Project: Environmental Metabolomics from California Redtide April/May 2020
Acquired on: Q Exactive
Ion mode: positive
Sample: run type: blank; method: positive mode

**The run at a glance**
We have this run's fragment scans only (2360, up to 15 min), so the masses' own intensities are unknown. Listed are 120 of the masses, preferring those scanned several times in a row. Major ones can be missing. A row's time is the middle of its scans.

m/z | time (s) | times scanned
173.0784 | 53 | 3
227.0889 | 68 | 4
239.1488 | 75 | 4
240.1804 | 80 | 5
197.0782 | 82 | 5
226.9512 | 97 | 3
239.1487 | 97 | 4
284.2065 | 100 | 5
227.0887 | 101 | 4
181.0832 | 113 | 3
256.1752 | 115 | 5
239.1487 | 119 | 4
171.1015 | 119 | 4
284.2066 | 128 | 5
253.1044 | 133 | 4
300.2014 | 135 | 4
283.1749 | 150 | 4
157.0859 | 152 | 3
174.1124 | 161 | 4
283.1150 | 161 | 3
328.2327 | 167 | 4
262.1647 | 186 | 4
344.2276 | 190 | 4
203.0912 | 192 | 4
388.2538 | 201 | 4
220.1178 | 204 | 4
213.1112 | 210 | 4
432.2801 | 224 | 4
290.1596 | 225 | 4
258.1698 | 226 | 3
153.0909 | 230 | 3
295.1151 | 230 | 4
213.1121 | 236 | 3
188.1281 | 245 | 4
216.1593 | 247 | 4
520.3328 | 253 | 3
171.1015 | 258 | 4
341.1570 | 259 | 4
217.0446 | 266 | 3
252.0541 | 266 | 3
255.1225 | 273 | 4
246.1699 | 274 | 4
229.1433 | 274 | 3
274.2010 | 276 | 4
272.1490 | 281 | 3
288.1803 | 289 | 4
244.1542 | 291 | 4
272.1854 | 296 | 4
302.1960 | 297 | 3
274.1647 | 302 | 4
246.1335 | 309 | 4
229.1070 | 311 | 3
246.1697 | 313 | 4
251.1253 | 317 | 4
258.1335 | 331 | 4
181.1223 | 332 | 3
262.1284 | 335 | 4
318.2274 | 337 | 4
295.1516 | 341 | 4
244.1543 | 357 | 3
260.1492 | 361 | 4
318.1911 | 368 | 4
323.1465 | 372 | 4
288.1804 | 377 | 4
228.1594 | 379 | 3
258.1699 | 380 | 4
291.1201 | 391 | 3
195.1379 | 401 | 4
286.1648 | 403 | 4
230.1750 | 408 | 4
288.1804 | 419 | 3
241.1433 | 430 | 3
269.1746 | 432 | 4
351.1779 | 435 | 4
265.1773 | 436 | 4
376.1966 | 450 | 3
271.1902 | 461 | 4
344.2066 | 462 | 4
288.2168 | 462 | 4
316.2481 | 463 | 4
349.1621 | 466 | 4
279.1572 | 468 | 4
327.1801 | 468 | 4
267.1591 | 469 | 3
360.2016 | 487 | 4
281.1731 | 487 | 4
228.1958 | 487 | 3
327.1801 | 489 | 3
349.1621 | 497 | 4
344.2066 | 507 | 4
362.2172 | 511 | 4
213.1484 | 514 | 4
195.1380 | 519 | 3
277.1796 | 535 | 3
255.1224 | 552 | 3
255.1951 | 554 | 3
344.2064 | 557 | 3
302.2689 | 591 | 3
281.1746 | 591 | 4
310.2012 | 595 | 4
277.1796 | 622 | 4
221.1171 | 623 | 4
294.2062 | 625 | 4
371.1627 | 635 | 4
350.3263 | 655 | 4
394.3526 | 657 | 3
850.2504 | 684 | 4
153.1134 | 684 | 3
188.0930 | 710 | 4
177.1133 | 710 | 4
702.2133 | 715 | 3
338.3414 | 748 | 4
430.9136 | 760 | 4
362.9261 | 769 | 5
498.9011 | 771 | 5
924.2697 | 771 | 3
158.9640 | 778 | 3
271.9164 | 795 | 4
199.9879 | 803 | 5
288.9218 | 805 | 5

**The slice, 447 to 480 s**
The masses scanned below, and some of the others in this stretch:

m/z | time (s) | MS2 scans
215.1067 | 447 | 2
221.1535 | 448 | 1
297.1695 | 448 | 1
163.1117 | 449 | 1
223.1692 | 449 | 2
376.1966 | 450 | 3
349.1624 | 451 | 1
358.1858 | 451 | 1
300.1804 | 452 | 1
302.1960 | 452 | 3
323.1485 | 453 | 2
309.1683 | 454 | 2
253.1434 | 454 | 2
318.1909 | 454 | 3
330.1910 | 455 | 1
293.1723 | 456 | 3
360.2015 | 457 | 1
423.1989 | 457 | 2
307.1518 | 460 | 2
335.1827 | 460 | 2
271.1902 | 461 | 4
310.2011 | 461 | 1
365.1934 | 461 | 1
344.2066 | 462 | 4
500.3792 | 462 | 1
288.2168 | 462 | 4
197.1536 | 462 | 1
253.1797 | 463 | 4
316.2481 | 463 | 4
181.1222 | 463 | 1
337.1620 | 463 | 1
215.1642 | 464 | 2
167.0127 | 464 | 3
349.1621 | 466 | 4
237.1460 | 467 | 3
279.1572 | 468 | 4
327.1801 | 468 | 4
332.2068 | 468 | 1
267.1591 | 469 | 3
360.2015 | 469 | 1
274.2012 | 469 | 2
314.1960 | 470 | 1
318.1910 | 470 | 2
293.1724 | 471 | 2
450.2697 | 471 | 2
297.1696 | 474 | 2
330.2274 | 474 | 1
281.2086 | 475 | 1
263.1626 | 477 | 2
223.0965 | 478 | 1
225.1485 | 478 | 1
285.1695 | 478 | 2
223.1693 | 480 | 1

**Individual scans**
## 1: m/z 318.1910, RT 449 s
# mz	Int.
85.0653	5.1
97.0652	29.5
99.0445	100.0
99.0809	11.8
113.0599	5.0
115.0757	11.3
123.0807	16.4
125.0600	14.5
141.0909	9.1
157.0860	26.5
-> Composition C15H28NO6+; not identified further. Confidence 0.98.
Peak assignments: 85.0653: C5H9O+; 97.0652: C6H9O+; 99.0445: C5H7O2+; 99.0809: C6H11O+; 113.0599: C6H9O2+; 115.0757: C6H11O2+; 125.0600: C7H9O2+; 141.0909: C8H13O2+; 157.0860: C8H13O3+

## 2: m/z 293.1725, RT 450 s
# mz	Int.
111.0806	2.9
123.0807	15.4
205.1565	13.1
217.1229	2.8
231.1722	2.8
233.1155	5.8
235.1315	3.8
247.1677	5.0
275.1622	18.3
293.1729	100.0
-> Ion C15H26NaO4+, likely [M+Na]+ of C15H26O4; structure open. A better scan would help confirm this. Confidence 0.71.
Peak assignments: 111.0806: C7H11O+; 205.1565: C12H22NaO+; 231.1722: C14H24NaO+; 233.1155: C12H18NaO3+; 235.1315: C12H20NaO3+; 247.1677: C14H24NaO2+; 275.1622: C15H24NaO3+; 293.1729: precursor

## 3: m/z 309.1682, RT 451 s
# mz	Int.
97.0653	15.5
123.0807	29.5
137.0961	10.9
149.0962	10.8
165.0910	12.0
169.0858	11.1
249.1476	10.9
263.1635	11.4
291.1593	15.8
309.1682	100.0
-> Tentative composition C15H26NaO5+. Confidence 0.63.
Peak assignments: 97.0653: C6H9O+; 149.0962: C10H13O+; 165.0910: C10H13O2+; 169.0858: C9H13O3+; 249.1476: C13H22NaO3+; 263.1635: C14H24NaO3+; 309.1682: precursor

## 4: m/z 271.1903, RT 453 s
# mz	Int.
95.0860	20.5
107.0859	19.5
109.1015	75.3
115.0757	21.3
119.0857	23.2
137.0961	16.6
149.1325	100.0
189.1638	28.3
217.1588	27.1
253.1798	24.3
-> Composition C15H27O4+; not identified further. Confidence 1.00.
Peak assignments: 95.0860: C7H11+; 107.0859: C8H11+; 109.1015: C8H13+; 115.0757: C6H11O2+; 119.0857: C9H11+; 149.1325: C11H17+; 189.1638: C14H21+; 217.1588: C15H21O+; 253.1798: C15H25O3+

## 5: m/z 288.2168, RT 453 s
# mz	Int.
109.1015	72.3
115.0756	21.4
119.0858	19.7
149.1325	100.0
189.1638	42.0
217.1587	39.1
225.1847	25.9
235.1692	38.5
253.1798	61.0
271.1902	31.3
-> Ion C15H30NO4+, likely [M+NH4]+ of C15H26O4; structure open. Confidence 0.98.
Peak assignments: 109.1015: C8H13+; 115.0756: C6H11O2+; 119.0858: C9H11+; 149.1325: C11H17+; 189.1638: C14H21+; 217.1587: C15H21O+; 225.1847: C14H25O2+; 235.1692: C15H23O2+; 253.1798: C15H25O3+

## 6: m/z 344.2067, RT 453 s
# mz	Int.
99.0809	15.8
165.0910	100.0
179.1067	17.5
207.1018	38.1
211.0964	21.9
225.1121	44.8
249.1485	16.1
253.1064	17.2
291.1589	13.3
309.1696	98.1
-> Ion C17H30NO6+, likely [M+NH4]+ of C17H26O6; structure open. Confidence 0.98.
Peak assignments: 99.0809: C6H11O+; 165.0910: C10H13O2+; 179.1067: C11H15O2+; 211.0964: C11H15O4+; 225.1121: C12H17O4+; 249.1485: C15H21O3+; 309.1696: C17H25O5+

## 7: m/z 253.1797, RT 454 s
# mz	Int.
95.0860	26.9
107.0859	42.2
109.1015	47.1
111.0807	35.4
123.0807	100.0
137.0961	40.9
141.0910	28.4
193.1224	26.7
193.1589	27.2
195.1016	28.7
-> Composition C15H25O3+; not identified further. Confidence 1.00.
Peak assignments: 95.0860: C7H11+; 107.0859: C8H11+; 109.1015: C8H13+; 111.0807: C7H11O+; 141.0910: C8H13O2+; 193.1224: C12H17O2+; 193.1589: C13H21O+; 195.1016: C11H15O3+

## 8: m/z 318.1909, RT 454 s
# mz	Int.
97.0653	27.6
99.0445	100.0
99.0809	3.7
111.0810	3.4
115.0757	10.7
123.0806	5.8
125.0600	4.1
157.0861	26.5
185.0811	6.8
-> Composition C15H28NO6+; not identified further. Confidence 0.98.
Peak assignments: 97.0653: C6H9O+; 99.0445: C5H7O2+; 115.0757: C6H11O2+; 125.0600: C7H9O2+; 157.0861: C8H13O3+; 185.0811: C9H13O4+

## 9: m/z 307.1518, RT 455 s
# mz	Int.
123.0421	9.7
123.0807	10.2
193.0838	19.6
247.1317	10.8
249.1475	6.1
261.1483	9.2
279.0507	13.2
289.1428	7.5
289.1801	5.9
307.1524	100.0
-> Ion C15H24NaO5+, likely [M+Na]+ of C15H24O5; structure open. Confidence 0.77.
Peak assignments: 123.0421: C5H8NaO2+; 193.0838: C9H14NaO3+; 247.1317: C13H20NaO3+; 249.1475: C13H22NaO3+; 289.1428: C15H22NaO4+; 307.1524: precursor

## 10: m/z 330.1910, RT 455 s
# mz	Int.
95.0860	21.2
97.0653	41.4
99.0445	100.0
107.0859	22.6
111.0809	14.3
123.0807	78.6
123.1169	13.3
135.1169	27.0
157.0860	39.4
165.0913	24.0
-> Ion C16H28NO6+, likely [M+NH4]+ of C16H24O6; structure open. Confidence 0.85.
Peak assignments: 95.0860: C7H11+; 97.0653: C6H9O+; 99.0445: C5H7O2+; 107.0859: C8H11+; 111.0809: C7H11O+; 123.1169: C9H15+; 135.1169: C10H15+; 157.0860: C8H13O3+; 165.0913: C10H13O2+

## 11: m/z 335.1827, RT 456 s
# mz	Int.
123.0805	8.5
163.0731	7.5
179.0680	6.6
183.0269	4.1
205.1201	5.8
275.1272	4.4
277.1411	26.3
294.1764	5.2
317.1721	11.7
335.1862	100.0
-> Neutral losses: H2O to 317.1721. No formula scored well. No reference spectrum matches.

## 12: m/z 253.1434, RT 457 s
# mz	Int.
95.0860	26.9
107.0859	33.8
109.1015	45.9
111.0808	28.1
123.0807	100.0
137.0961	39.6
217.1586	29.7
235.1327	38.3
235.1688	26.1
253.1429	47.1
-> Composition C14H21O4+; not identified further. Confidence 0.99.
Peak assignments: 95.0860: C7H11+; 107.0859: C8H11+; 109.1015: C8H13+; 111.0808: C7H11O+; 235.1327: C14H19O3+; 253.1429: precursor

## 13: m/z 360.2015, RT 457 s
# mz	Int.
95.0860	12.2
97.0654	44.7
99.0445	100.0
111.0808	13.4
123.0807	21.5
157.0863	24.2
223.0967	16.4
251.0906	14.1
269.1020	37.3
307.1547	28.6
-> Ion C17H30NO7+, likely [M+NH4]+ of C17H26O7; structure open. Confidence 0.92.
Peak assignments: 95.0860: C7H11+; 97.0654: C6H9O+; 99.0445: C5H7O2+; 111.0808: C7H11O+; 157.0863: C8H13O3+; 307.1547: C17H23O5+

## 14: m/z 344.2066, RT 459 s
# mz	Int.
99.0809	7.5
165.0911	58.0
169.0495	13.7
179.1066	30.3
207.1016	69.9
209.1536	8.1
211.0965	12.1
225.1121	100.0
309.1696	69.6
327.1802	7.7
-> Ion C17H30NO6+, likely [M+NH4]+ of C17H26O6; structure open. Confidence 0.99.
Peak assignments: 99.0809: C6H11O+; 165.0911: C10H13O2+; 169.0495: C8H9O4+; 179.1066: C11H15O2+; 209.1536: C13H21O2+; 211.0965: C11H15O4+; 225.1121: C12H17O4+; 309.1696: C17H25O5+; 327.1802: C17H27O6+

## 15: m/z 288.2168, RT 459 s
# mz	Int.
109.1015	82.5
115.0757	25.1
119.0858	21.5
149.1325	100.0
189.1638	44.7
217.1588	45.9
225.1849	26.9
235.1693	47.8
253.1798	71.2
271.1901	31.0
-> Ion C15H30NO4+, likely [M+NH4]+ of C15H26O4; structure open. Confidence 0.98.
Peak assignments: 109.1015: C8H13+; 115.0757: C6H11O2+; 119.0858: C9H11+; 149.1325: C11H17+; 189.1638: C14H21+; 217.1588: C15H21O+; 225.1849: C14H25O2+; 235.1693: C15H23O2+; 253.1798: C15H25O3+

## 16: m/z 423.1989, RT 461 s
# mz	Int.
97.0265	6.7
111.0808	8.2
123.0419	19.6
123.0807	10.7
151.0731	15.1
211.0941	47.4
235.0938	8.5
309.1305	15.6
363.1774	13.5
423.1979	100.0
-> Ion C20H32NaO8+, likely [M+Na]+ of C20H32O8; structure open. Confidence 0.86.
Peak assignments: 97.0265: C3H6NaO2+; 111.0808: C7H11O+; 123.0419: C5H8NaO2+; 151.0731: C7H12NaO2+; 211.0941: C9H16NaO4+; 423.1979: precursor

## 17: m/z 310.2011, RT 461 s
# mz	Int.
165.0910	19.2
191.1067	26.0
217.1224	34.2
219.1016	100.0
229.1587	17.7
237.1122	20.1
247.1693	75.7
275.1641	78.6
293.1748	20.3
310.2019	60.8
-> Ion C17H28NO4+, likely [M+NH4]+ of C17H24O4; structure open. Confidence 0.99.
Peak assignments: 165.0910: C10H13O2+; 191.1067: C12H15O2+; 217.1224: C14H17O2+; 229.1587: C16H21O+; 237.1122: C13H17O4+; 247.1693: C16H23O2+; 275.1641: C17H23O3+; 293.1748: C17H25O4+; 310.2019: precursor

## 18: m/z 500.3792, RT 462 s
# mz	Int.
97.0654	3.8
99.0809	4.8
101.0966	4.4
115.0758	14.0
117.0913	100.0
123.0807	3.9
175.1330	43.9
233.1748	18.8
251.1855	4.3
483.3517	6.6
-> Likely PPG (8), CC(O)COC(C)COC(C)COC(C)COC(C)COC(C)COC(C)COC(C)CO (C24H50O9, [M+NH4]+). Confidence 0.77. Likely class: Organooxygen compounds.
Peak assignments: 99.0809: C6H11O+; 101.0966: C6H13O+; 115.0758: C6H11O2+; 117.0913: C6H13O2+; 175.1330: C9H19O3+; 233.1748: C12H25O4+; 251.1855: C12H27O5+
Possible structures for C24H50O9 [M+NH4]+ (probability): 0.77 PPG (8), CC(O)COC(C)COC(C)COC(C)COC(C)COC(C)COC(C)COC(C)CO; 0.05 OCCCOCCCOCCCOCCCOCCCOCCCOCCCOCCCO; 0.04 CC(O)COC(C)COC(C)COC(C)COCC(C)OCC(C)OCC(C)OCC(C)O; 0.14 none of these

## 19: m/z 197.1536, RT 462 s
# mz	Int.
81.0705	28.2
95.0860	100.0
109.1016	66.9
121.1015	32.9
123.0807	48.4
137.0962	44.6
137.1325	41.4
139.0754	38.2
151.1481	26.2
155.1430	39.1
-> Composition C12H21O2+; not identified further. Confidence 1.00.
Peak assignments: 81.0705: C6H9+; 95.0860: C7H11+; 109.1016: C8H13+; 137.1325: C10H17+; 139.0754: C8H11O2+; 151.1481: C11H19+; 155.1430: C10H19O+

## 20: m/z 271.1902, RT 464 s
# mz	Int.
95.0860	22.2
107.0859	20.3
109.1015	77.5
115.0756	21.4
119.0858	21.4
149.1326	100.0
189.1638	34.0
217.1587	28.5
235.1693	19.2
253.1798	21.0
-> Appears at about the same time as scan 5, and the two masses fit one molecule, C15H26O4, as [M+NH4]+ there and [M+H]+ here. That would make the ion C15H27O4+.
Peak assignments: 95.0860: C7H11+; 107.0859: C8H11+; 109.1015: C8H13+; 115.0756: C6H11O2+; 119.0858: C9H11+; 149.1326: C11H17+; 189.1638: C14H21+; 217.1587: C15H21O+; 235.1693: C15H23O2+; 253.1798: C15H25O3+

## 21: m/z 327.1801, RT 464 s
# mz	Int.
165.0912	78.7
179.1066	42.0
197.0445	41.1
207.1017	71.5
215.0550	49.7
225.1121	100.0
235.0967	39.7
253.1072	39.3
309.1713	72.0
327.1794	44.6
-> Ion C17H27O6+, likely [M+H]+ of C17H26O6; structure open. Confidence 0.85.
Peak assignments: 165.0912: C10H13O2+; 179.1066: C11H15O2+; 197.0445: C9H9O5+; 207.1017: C12H15O3+; 215.0550: C9H11O6+; 225.1121: C12H17O4+; 253.1072: C13H17O5+; 309.1713: C17H25O5+; 327.1794: precursor

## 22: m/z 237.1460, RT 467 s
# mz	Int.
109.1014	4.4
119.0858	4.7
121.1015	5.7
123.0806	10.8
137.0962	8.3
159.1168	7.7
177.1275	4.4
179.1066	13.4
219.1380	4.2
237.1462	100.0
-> Tentative composition C12H22NaO3+. Confidence 0.59.
Peak assignments: 109.1014: C8H13+; 119.0858: C9H11+; 159.1168: C12H15+; 177.1275: C12H17O+; 237.1462: precursor

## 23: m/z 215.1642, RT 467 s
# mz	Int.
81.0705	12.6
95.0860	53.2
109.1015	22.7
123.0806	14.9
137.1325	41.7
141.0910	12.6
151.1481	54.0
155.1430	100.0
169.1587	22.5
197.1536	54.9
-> Ion C12H23O3+, likely [M+H]+ of C12H22O3; structure open. Confidence 0.95.
Peak assignments: 81.0705: C6H9+; 95.0860: C7H11+; 109.1015: C8H13+; 137.1325: C10H17+; 141.0910: C8H13O2+; 151.1481: C11H19+; 155.1430: C10H19O+; 169.1587: C11H21O+; 197.1536: C12H21O2+

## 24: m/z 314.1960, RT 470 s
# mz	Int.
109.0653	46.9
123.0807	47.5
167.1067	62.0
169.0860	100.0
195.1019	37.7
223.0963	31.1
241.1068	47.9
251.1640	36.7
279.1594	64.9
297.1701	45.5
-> Ion C16H28NO5+, likely [M+NH4]+ of C16H24O5; structure open. Confidence 0.98.
Peak assignments: 109.0653: C7H9O+; 167.1067: C10H15O2+; 169.0860: C9H13O3+; 195.1019: C11H15O3+; 279.1594: C16H23O4+; 297.1701: C16H25O5+

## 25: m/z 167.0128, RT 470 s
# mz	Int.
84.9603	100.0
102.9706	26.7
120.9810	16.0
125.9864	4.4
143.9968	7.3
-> Reads as inorganic or metal-containing ion. Confidence 0.80.

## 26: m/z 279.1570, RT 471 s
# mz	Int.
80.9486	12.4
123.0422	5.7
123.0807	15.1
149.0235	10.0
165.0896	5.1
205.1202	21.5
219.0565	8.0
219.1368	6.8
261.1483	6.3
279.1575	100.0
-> Tentative composition C14H24NaO4+. This ion alone may not settle the call. Confidence 0.76.
Peak assignments: 123.0422: C5H8NaO2+; 165.0896: C8H14NaO2+; 205.1202: C11H18NaO2+; 219.1368: C12H20NaO2+; 279.1575: precursor

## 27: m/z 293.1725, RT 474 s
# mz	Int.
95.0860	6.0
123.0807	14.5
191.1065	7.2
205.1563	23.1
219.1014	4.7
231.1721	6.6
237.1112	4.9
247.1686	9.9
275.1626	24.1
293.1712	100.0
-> Neutral losses: H2O to 275.1626, CH2O2 to 247.1686, C4H8 to 237.1112. Fragments with one fitting formula: 95.0860 C7H11+. Formula candidates: C15H26NaO4+ 0.13. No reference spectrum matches.

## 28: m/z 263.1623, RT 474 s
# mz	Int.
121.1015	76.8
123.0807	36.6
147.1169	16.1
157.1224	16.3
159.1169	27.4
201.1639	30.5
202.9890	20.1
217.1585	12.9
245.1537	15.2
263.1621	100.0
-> Neutral losses: H2O to 245.1537, CH2O2 to 217.1585. Fragments with one fitting formula: 159.1169 C12H15+, 157.1224 C9H17O2+, 147.1169 C11H15+. No formula scored well. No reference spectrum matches.

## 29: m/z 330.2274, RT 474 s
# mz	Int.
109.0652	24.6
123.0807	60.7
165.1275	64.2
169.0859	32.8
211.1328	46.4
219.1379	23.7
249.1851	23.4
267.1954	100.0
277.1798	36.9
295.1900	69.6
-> Ion C17H32NO5+, likely [M+NH4]+ of C17H28O5; structure open. Confidence 0.96.
Peak assignments: 109.0652: C7H9O+; 165.1275: C11H17O+; 169.0859: C9H13O3+; 211.1328: C12H19O3+; 219.1379: C14H19O2+; 249.1851: C16H25O2+; 267.1954: C16H27O3+; 277.1798: C17H25O3+

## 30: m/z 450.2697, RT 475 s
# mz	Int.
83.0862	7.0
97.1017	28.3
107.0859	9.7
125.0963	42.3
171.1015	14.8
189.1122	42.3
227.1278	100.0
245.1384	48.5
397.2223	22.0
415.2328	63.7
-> Tentative composition C21H40NO9+.
Peak assignments: 83.0862: C6H11+; 97.1017: C7H13+; 107.0859: C8H11+; 125.0963: C8H13O+; 171.1015: C9H15O3+; 189.1122: C9H17O4+; 227.1278: C12H19O4+; 245.1384: C12H21O5+; 397.2223: C21H33O7+; 415.2328: C21H35O8+

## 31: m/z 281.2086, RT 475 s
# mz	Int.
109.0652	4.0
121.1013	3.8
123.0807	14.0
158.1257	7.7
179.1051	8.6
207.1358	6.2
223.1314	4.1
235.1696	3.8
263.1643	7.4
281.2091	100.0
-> No formula scored well. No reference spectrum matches.

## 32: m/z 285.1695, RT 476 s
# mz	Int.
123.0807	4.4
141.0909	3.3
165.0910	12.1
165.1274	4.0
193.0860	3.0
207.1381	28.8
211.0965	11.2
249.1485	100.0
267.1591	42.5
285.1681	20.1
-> Ion C15H25O5+, likely [M+H]+ of C15H24O5; structure open. Confidence 0.96.
Peak assignments: 165.0910: C10H13O2+; 165.1274: C11H17O+; 207.1381: C13H19O2+; 211.0965: C11H15O4+; 249.1485: C15H21O3+; 267.1591: C15H23O4+; 285.1681: precursor
Possible structures for C15H24O5 [M+H]+ (probability): 0.15 Dihydroartemisinin, CC1CCC2C(C)C(O)OC3OC4(C)CCC1C32OO4; 0.03 CC(C)(C)C1(O)CC2OCCC23COC2OCC(O)C231; 0.82 none of these

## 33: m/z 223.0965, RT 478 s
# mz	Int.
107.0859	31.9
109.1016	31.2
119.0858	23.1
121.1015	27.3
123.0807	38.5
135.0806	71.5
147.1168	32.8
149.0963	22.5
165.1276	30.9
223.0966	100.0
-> Composition C12H15O4+; not identified further. Confidence 1.00.
Peak assignments: 107.0859: C8H11+; 109.1016: C8H13+; 119.0858: C9H11+; 135.0806: C9H11O+; 149.0963: C10H13O+; 223.0966: precursor

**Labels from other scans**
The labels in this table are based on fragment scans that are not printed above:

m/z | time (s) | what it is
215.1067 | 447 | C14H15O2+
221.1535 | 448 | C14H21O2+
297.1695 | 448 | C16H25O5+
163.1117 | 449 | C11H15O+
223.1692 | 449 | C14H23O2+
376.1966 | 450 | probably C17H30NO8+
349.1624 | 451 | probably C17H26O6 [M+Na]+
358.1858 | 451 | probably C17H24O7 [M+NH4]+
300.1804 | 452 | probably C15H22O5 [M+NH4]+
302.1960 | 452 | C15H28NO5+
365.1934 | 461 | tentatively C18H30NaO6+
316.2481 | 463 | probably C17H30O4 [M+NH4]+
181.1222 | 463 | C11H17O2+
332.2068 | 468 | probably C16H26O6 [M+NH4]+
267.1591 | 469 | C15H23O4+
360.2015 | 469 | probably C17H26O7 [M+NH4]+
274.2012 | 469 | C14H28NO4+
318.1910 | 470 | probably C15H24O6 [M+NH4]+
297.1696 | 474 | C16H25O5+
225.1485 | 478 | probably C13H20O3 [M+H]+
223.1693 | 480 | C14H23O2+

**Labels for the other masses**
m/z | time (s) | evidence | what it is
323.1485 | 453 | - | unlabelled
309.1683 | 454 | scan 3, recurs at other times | tentatively C15H26NaO5+ (perhaps background, or a peak's tail)
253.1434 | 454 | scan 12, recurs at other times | C14H21O4+ (perhaps background, or a peak's tail)
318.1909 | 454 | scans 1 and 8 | C15H28NO6+
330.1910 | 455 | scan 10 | probably C16H24O6 [M+NH4]+
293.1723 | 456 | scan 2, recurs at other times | probably C15H26O4 [M+Na]+ (perhaps background, or a peak's tail)
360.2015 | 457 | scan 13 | probably C17H26O7 [M+NH4]+
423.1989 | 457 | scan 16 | probably C20H32O8 [M+Na]+
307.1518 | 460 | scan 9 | probably C15H24O5 [M+Na]+
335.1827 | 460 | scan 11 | unlabelled
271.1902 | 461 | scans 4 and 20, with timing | probably [M+H]+ of the molecule that gives 288.2168 (C15H26O4)
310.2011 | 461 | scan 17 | probably C17H24O4 [M+NH4]+
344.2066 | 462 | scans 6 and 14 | probably C17H26O6 [M+NH4]+
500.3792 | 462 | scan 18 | likely PPG (8), C24H50O9 [M+NH4]+, usually a lab contaminant
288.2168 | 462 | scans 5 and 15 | probably C15H26O4 [M+NH4]+
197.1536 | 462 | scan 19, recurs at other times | C12H21O2+ (perhaps background, or a peak's tail)
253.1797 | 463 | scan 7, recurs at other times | C15H25O3+ (perhaps background, or a peak's tail)
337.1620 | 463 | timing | probably [M+Na]+ of the molecule that gives 332.2068 (C16H26O6)
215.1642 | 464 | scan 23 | probably C12H22O3 [M+H]+
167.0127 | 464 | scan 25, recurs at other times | probably an inorganic or metal-containing ion (perhaps background, or a peak's tail)
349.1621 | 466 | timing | probably [M+Na]+ of the molecule that gives 327.1801 (C17H26O6)
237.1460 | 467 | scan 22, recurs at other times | tentatively C12H22NaO3+ (perhaps background, or a peak's tail)
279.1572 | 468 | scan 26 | tentatively C14H24NaO4+
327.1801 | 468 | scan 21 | probably C17H26O6 [M+H]+
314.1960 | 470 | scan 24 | probably C16H24O5 [M+NH4]+
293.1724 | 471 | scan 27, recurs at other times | unlabelled (perhaps background, or a peak's tail)
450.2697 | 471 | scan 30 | tentatively C21H40NO9+
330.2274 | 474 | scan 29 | probably C17H28O5 [M+NH4]+
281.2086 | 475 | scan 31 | unlabelled
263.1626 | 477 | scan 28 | unlabelled
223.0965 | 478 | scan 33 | C12H15O4+
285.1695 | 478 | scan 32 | probably C15H24O5 [M+H]+

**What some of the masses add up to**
- At 462 s, 2 masses probably come from one molecule, C15H26O4: 288.2168 [M+NH4]+ and 271.1902 [M+H]+.
- At 468 s, 2 masses probably come from one molecule, C17H26O6: 327.1801 [M+H]+ and 349.1621 [M+Na]+.
- At 468 s, 2 masses probably come from one molecule, C16H26O6: 332.2068 [M+NH4]+ and 337.1620 [M+Na]+.